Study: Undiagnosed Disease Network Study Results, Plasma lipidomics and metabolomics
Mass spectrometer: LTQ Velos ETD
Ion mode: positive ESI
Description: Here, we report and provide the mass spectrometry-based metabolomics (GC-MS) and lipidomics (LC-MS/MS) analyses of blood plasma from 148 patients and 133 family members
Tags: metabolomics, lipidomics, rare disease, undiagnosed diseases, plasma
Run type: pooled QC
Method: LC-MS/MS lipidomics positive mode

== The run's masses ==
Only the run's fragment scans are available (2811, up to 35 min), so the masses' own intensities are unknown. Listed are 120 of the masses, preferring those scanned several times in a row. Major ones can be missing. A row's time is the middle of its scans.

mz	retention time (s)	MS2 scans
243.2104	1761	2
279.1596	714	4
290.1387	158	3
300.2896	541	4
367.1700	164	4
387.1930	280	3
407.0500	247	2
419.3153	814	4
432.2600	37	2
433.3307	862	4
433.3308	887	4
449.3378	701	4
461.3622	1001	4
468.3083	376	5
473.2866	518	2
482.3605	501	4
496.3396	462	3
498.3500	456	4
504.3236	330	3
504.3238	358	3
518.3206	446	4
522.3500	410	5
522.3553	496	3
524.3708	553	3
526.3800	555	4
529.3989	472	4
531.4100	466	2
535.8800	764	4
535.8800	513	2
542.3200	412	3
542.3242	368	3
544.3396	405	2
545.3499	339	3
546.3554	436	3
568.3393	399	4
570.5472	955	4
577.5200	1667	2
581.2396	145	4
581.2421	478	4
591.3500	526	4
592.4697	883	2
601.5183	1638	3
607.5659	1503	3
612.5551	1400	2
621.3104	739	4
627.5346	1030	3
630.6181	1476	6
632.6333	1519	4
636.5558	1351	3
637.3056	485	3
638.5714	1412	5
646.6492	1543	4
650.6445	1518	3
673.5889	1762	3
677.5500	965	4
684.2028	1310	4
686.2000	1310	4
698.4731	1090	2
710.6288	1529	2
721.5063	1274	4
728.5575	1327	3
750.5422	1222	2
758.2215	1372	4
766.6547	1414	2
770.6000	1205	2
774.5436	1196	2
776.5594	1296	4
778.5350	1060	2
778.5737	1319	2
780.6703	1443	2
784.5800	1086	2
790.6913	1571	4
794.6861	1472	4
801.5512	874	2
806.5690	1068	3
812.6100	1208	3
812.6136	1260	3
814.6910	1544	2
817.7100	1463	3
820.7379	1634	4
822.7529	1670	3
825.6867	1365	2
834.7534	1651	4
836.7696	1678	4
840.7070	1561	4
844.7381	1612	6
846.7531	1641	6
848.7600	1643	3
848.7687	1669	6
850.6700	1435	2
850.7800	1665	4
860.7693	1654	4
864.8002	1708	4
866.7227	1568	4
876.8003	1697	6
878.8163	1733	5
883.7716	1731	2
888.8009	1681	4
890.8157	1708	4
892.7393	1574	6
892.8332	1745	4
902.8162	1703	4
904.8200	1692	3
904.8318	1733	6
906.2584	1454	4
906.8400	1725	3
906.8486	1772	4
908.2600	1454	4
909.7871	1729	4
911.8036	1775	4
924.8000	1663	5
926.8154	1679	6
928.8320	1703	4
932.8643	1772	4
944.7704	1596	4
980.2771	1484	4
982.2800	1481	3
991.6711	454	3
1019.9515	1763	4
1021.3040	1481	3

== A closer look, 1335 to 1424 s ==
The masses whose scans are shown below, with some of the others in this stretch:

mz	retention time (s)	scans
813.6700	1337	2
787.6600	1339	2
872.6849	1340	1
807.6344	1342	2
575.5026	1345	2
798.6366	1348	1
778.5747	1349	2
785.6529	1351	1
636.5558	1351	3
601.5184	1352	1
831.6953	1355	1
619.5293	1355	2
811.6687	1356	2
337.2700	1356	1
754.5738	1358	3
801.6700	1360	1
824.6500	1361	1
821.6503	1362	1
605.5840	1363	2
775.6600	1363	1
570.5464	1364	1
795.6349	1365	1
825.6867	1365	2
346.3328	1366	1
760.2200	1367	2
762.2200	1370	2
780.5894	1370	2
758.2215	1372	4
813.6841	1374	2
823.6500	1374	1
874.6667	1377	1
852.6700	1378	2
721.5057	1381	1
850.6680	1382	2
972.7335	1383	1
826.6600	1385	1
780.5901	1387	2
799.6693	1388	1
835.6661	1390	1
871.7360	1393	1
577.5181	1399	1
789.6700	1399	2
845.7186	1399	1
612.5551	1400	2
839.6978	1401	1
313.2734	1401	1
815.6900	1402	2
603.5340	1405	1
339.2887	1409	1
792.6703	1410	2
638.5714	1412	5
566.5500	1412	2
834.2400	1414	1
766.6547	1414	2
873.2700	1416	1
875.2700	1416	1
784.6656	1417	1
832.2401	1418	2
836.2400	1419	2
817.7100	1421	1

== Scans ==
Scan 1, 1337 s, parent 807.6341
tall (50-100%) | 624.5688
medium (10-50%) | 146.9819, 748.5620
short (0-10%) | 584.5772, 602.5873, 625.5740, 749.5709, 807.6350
A weak lead: SM 40:2;O2, C45H89N2O6P, [M+Na]+. Estimated probability 0.51.
Annotated peaks: 807.6350 C45H89N2NaO6P+ (precursor); 748.5620 C42H80NNaO6P+ (loss of C3H9N); 146.9819 C2H5NaO4P+

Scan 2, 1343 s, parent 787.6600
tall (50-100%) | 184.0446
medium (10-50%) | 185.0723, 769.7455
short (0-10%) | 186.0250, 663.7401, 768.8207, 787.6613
A weak lead: SM 40:2;O2, C45H89N2O6P, [M+H]+. What was isolated is the M+2 isotope of that ion. Estimated probability 0.53.

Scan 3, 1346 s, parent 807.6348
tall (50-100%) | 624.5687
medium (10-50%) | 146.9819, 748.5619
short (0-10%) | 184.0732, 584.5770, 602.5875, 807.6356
A weak lead: SM 40:2;O2, C45H89N2O6P, [M+Na]+. Estimated probability 0.51.
Annotated peaks: 807.6356 C45H89N2NaO6P+ (precursor); 748.5619 C42H80NNaO6P+ (loss of C3H9N); 146.9819 C2H5NaO4P+

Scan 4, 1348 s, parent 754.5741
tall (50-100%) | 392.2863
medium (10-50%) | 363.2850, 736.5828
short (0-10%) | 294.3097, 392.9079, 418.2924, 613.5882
Composition C43H81NO7P+; not identified further. This scan alone may not settle the call.

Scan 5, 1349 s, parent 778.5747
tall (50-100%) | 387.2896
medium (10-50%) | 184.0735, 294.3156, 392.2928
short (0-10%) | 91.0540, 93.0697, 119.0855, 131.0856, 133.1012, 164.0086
Composition C45H81NO7P+; not identified further. Estimated probability 1.00. Class: Glycerophospholipids.
Annotated peaks: 392.2928 C20H43NO4P+; 387.2896 C25H39O3+; 294.3156 C20H40N+; 184.0735 C5H15NO4P+; 133.1012 C10H13+; 131.0856 C10H11+; 119.0855 C9H11+; 93.0697 C7H9+; 91.0540 C7H7+

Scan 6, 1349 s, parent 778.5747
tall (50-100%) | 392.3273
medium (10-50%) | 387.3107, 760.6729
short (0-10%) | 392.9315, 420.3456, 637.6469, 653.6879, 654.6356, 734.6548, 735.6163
Ion formula probably C45H81NO7P+.
Annotated peaks: 420.3456 C26H46NO3+; 392.3273 C21H47NO3P+

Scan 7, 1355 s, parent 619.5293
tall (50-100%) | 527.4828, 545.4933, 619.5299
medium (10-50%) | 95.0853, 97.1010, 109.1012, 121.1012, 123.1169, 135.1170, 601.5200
Ion formula probably C39H71O5+.
Annotated peaks: 619.5299 C39H71O5+ (precursor); 601.5200 C39H69O4+ (loss of H2O); 545.4933 C36H65O3+ (loss of C3H6O2); 527.4828 C36H63O2+ (loss of C3H8O3); 135.1170 C10H15+; 123.1169 C9H15+; 121.1012 C9H13+; 109.1012 C8H13+; 97.1010 C7H13+; 95.0853 C7H11+

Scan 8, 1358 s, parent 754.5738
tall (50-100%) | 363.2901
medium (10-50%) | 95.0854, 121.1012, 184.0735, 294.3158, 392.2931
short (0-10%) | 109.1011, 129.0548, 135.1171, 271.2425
Composition C43H81NO7P+; not identified further. Estimated probability 1.00. Class: Glycerophospholipids.
Annotated peaks: 392.2931 C20H43NO4P+; 363.2901 C23H39O3+; 294.3158 C20H40N+; 271.2425 C20H31+; 184.0735 C5H15NO4P+; 135.1171 C10H15+; 129.0548 C6H9O3+; 121.1012 C9H13+; 109.1011 C8H13+; 95.0854 C7H11+

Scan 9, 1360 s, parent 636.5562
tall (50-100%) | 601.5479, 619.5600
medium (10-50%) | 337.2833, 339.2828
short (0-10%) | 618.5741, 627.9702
Ion formula probably C39H74NO5+. This scan alone may not settle the call. Much of the strong signal is not assigned to this ion.

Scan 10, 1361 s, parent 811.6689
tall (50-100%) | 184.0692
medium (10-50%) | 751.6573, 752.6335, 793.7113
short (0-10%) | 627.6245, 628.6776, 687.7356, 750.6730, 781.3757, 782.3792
Ion formula probably C47H92N2O6P+.

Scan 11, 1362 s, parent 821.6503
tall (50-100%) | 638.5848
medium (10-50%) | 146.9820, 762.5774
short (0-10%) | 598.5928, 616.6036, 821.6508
Likely formula C46H91N2O6P ([M+Na]+, ion C46H91N2NaO6P+). Estimated probability 0.99. Class: Sphingolipids.
Annotated peaks: 821.6508 C46H91N2NaO6P+ (precursor); 762.5774 C43H82NNaO6P+ (loss of C3H9N); 146.9820 C2H5NaO4P+

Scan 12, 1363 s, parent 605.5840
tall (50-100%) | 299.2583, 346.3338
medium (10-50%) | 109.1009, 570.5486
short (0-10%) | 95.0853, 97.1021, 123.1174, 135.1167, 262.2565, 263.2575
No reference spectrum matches. Formula: undetermined. Precursor loses H2O + NH3 to 570.5486. Fragments with one fitting formula: 135.1167 C10H15+, 123.1174 C9H15+, 109.1009 C8H13+, 95.0853 C7H11+.

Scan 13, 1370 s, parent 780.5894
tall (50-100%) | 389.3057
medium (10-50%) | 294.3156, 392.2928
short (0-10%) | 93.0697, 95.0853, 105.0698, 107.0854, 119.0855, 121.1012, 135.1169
Composition C45H83NO7P+; not identified further. Estimated probability 1.00. Class: Glycerophospholipids.
Annotated peaks: 392.2928 C20H43NO4P+; 389.3057 C25H41O3+; 294.3156 C20H40N+; 121.1012 C9H13+; 95.0853 C7H11+

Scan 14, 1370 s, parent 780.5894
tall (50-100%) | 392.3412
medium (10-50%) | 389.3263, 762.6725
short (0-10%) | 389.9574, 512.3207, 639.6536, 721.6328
Likely the lipid PE 40:3 (C45H84NO8P, [M+H-H2O]+). Estimated probability 0.75.

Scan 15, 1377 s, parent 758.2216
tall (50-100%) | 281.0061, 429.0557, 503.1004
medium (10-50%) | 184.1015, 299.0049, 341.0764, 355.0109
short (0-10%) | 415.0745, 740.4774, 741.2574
Likely siloxane background ion. This scan alone may not settle the call. Estimated probability 0.93.

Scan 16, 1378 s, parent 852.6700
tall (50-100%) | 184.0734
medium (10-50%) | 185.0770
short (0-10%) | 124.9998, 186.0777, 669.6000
A weak lead: PC O-42:5, C50H92NO7P, [M+H]+. What was isolated is the M+2 isotope of that ion. Estimated probability 0.70.

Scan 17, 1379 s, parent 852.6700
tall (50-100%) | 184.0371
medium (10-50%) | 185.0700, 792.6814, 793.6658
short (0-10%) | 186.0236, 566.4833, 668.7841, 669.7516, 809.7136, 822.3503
A weak lead: PC O-42:5, C50H92NO7P, [M+H]+. What was isolated is the M+2 isotope of that ion. Estimated probability 0.58.

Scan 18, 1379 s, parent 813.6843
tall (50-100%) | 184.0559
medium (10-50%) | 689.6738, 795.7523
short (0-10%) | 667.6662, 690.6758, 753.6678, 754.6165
Ion formula probably C47H94N2O6P+. This scan alone may not settle the call. Much of the strong signal is not assigned to this ion.

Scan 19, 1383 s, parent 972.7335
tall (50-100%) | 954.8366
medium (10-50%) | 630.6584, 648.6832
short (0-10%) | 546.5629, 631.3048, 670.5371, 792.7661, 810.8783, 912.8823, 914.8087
Ion formula probably C54H102NO13+. This scan alone may not settle the call. Much of the strong signal is not assigned to this ion.

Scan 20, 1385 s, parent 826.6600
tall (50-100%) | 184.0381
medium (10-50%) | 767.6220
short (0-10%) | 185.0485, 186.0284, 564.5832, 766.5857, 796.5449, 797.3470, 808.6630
Ion formula probably C48H91NO7P+. What was isolated is the M+2 isotope of that ion.

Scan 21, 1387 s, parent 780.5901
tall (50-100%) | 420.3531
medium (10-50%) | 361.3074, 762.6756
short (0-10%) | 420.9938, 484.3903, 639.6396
Likely the lipid PE 40:3 (C45H84NO8P, [M+H-H2O]+). This scan alone may not settle the call. Estimated probability 0.73.

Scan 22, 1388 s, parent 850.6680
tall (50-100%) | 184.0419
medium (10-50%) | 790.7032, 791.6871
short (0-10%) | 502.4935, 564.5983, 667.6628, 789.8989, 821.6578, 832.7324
Ion formula probably C50H93NO7P+. This scan alone may not settle the call.

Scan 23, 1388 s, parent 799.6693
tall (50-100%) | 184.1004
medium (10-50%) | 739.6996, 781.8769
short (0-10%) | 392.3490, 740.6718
Likely formula C46H91N2O6P ([M+H]+, ion C46H92N2O6P+). This scan alone may not settle the call. Estimated probability 0.77.

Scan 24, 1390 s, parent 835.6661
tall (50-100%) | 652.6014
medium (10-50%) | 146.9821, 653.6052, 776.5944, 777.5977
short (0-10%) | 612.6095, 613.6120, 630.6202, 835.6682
Likely formula C47H93N2O6P ([M+Na]+, ion C47H93N2NaO6P+). Estimated probability 0.94. Class: Sphingolipids.
Annotated peaks: 835.6682 C47H93N2NaO6P+ (precursor); 776.5944 C44H84NNaO6P+ (loss of C3H9N); 146.9821 C2H5NaO4P+

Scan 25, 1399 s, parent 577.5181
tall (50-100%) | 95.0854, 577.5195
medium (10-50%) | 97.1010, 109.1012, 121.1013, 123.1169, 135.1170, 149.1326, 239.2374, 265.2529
Composition C37H69O4+; not identified further. Estimated probability 1.00. Class: Glycerolipids.
Annotated peaks: 577.5195 C37H69O4+ (precursor); 265.2529 C18H33O+; 239.2374 C16H31O+; 149.1326 C11H17+; 135.1170 C10H15+; 123.1169 C9H15+; 121.1013 C9H13+; 109.1012 C8H13+; 97.1010 C7H13+; 95.0854 C7H11+

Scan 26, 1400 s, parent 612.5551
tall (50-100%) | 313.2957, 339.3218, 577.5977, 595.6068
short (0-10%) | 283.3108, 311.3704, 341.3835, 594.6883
Composition C37H74NO5+; not identified further. This scan alone may not settle the call. Much of the strong signal is not assigned to this ion.

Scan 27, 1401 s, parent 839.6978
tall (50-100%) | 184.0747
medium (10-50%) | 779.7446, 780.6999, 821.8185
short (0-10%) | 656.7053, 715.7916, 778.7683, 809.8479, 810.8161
Level 3: SM 44:3;O2 | C49H95N2O6P | [M+H]+. Only the total of carbons and double bonds is known.
Annotated peaks: 780.6999 C48H95NO4P+ (loss of CHNO2); 184.0747 C12H10NO+

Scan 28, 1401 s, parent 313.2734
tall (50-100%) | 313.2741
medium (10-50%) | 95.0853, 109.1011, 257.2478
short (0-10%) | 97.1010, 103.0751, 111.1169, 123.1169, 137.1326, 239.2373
Composition C19H37O3+; not identified further. Estimated probability 1.00. Class: Glycerolipids. May be an in-source fragment.
Annotated peaks: 313.2741 C19H37O3+ (precursor); 257.2478 C16H33O2+ (loss of C3H4O); 239.2373 C16H31O+ (loss of C3H6O2); 137.1326 C10H17+; 123.1169 C9H15+; 111.1169 C8H15+; 109.1011 C8H13+; 103.0751 C5H11O2+; 97.1010 C7H13+; 95.0853 C7H11+

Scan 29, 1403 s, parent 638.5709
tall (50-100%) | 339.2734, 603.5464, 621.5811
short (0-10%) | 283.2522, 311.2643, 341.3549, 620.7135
Ion formula probably C39H76NO5+. Much of the strong signal is not assigned to this ion.

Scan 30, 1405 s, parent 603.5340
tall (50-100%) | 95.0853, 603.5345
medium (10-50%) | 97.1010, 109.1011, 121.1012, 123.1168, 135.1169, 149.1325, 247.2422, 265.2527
Composition C39H71O4+; not identified further. Estimated probability 1.00. Class: Glycerolipids.
Annotated peaks: 603.5345 C39H71O4+ (precursor); 265.2527 C18H33O+; 247.2422 C18H31+; 149.1325 C11H17+; 135.1169 C10H15+; 123.1168 C9H15+; 121.1012 C9H13+; 109.1011 C8H13+; 97.1010 C7H13+; 95.0853 C7H11+

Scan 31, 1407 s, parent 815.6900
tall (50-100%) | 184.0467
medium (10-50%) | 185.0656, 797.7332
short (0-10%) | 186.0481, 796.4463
Ion formula probably C47H94N2O6P+. What was isolated is the M+2 isotope of that ion.

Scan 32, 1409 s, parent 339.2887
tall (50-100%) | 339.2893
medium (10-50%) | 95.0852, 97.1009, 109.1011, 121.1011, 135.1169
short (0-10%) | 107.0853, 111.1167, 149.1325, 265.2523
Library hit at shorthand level: MG 18:1 | C21H40O4 | [M+H-H2O]+. Double-bond position and branching are not determined. (monoacylglycerol).
Annotated peaks: 339.2893 C21H39O3+ (precursor); 265.2523 C18H33O+ (loss of C3H6O2); 149.1325 C11H17+; 135.1169 C10H15+; 121.1011 C9H13+; 111.1167 C8H15+; 109.1011 C8H13+; 107.0853 C8H11+; 97.1009 C7H13+; 95.0852 C7H11+

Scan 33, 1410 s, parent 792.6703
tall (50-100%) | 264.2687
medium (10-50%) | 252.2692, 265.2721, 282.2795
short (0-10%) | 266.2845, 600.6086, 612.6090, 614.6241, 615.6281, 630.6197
Likely the lipid HexCer 42:2;O2 (C48H91NO8, [M+H-H2O]+). Estimated probability 0.81.
Annotated peaks: 614.6241 C42H80NO+; 282.2795 C18H36NO+; 264.2687 C18H34N+; 252.2692 C17H34N+

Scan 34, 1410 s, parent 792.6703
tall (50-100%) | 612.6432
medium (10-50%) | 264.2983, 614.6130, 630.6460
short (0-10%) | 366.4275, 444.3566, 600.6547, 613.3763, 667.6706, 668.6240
Likely the lipid HexCer 42:2;O2 (C48H91NO8, [M+H-H2O]+). Estimated probability 0.79.
Annotated peaks: 612.6432 C43H82N+

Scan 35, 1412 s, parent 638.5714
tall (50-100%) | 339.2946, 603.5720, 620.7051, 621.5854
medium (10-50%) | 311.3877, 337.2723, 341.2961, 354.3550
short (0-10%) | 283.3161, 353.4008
Composition C39H76NO5+; not identified further. Much of the strong signal is not assigned to this ion.

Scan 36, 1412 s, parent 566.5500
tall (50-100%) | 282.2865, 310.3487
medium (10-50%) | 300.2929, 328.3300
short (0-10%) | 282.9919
Ion formula probably C36H72NO3+. Much of the strong signal is not assigned to this ion.

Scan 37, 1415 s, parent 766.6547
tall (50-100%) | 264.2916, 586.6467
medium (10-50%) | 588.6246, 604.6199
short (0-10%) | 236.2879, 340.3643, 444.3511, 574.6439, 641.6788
Composition C46H88NO7+; not identified further. This scan alone may not settle the call.

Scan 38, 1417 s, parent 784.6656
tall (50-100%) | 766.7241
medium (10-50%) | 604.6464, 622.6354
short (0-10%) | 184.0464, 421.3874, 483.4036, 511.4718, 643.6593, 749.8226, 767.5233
Composition C46H90NO8+; not identified further. This scan alone may not settle the call. Much of the strong signal is not assigned to this ion.

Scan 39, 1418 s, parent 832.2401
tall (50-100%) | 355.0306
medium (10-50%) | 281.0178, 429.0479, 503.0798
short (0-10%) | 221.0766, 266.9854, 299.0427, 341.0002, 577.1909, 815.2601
Likely siloxane background ion. This scan alone may not settle the call. Estimated probability 0.93.

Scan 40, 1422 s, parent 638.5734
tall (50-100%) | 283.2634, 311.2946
Ion formula probably C39H76NO5+.
Annotated peaks: 311.2946 C20H39O2+; 283.2634 C18H35O2+

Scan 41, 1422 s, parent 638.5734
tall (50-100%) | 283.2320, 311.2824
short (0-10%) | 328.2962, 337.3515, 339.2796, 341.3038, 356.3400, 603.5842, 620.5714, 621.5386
Ion formula probably C39H76NO5+. This scan alone may not settle the call. Estimated probability 0.75.
Annotated peaks: 341.3038 C21H41O3+

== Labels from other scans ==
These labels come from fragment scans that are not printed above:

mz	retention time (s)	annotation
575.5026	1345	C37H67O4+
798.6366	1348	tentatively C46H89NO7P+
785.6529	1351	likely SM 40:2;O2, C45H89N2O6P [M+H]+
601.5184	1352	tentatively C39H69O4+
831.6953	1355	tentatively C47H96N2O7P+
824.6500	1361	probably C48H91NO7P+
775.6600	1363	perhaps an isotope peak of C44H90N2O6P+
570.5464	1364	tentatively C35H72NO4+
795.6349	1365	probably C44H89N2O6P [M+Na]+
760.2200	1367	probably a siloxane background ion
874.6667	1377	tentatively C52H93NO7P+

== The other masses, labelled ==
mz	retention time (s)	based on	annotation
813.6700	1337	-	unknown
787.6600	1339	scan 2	perhaps an isotope peak of C45H90N2O6P+
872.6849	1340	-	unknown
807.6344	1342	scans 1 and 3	tentatively SM 40:2;O2, C45H89N2O6P [M+Na]+
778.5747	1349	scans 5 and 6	C45H81NO7P+
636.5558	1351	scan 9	tentatively C39H74NO5+ (the spectrum may be mixed)
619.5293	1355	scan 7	tentatively C39H71O5+
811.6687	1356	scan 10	tentatively C47H92N2O6P+
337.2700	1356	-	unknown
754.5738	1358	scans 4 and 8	probably C43H81NO7P+
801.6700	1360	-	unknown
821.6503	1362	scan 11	probably C46H91N2O6P [M+Na]+
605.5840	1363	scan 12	unknown
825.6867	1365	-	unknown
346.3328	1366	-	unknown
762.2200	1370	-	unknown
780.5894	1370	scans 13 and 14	likely PE 40:3, C45H84NO8P [M+H-H2O]+
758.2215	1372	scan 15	probably a siloxane background ion
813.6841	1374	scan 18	tentatively C47H94N2O6P+ (the spectrum may be mixed)
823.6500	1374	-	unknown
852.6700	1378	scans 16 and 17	perhaps an isotope peak of C50H93NO7P+
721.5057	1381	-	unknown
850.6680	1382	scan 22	tentatively C50H93NO7P+
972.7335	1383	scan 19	tentatively C54H102NO13+ (the spectrum may be mixed)
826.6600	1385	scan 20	perhaps an isotope peak of C48H91NO7P+
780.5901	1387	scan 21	likely PE 40:3, C45H84NO8P [M+H-H2O]+
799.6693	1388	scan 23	probably C46H91N2O6P [M+H]+
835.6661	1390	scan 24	probably C47H93N2O6P [M+Na]+
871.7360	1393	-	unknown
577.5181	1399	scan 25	C37H69O4+
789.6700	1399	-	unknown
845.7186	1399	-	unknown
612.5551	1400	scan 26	probably C37H74NO5+ (the spectrum may be mixed)
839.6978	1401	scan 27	SM 44:3;O2, C49H95N2O6P [M+H]+
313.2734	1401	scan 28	C19H37O3+
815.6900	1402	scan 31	perhaps an isotope peak of C47H94N2O6P+
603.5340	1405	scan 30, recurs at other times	C39H71O4+ (perhaps background, or a peak's tail)
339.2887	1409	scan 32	putatively MG 18:1, C21H40O4 [M+H-H2O]+
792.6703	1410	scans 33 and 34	likely HexCer 42:2;O2, C48H91NO8 [M+H-H2O]+
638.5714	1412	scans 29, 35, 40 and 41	tentatively C39H76NO5+ (the spectrum may be mixed)
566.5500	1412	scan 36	tentatively C36H72NO3+ (the spectrum may be mixed)
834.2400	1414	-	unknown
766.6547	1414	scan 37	probably C46H88NO7+
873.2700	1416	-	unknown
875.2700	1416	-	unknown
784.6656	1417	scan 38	probably C46H90NO8+ (the spectrum may be mixed)
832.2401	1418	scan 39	probably a siloxane background ion
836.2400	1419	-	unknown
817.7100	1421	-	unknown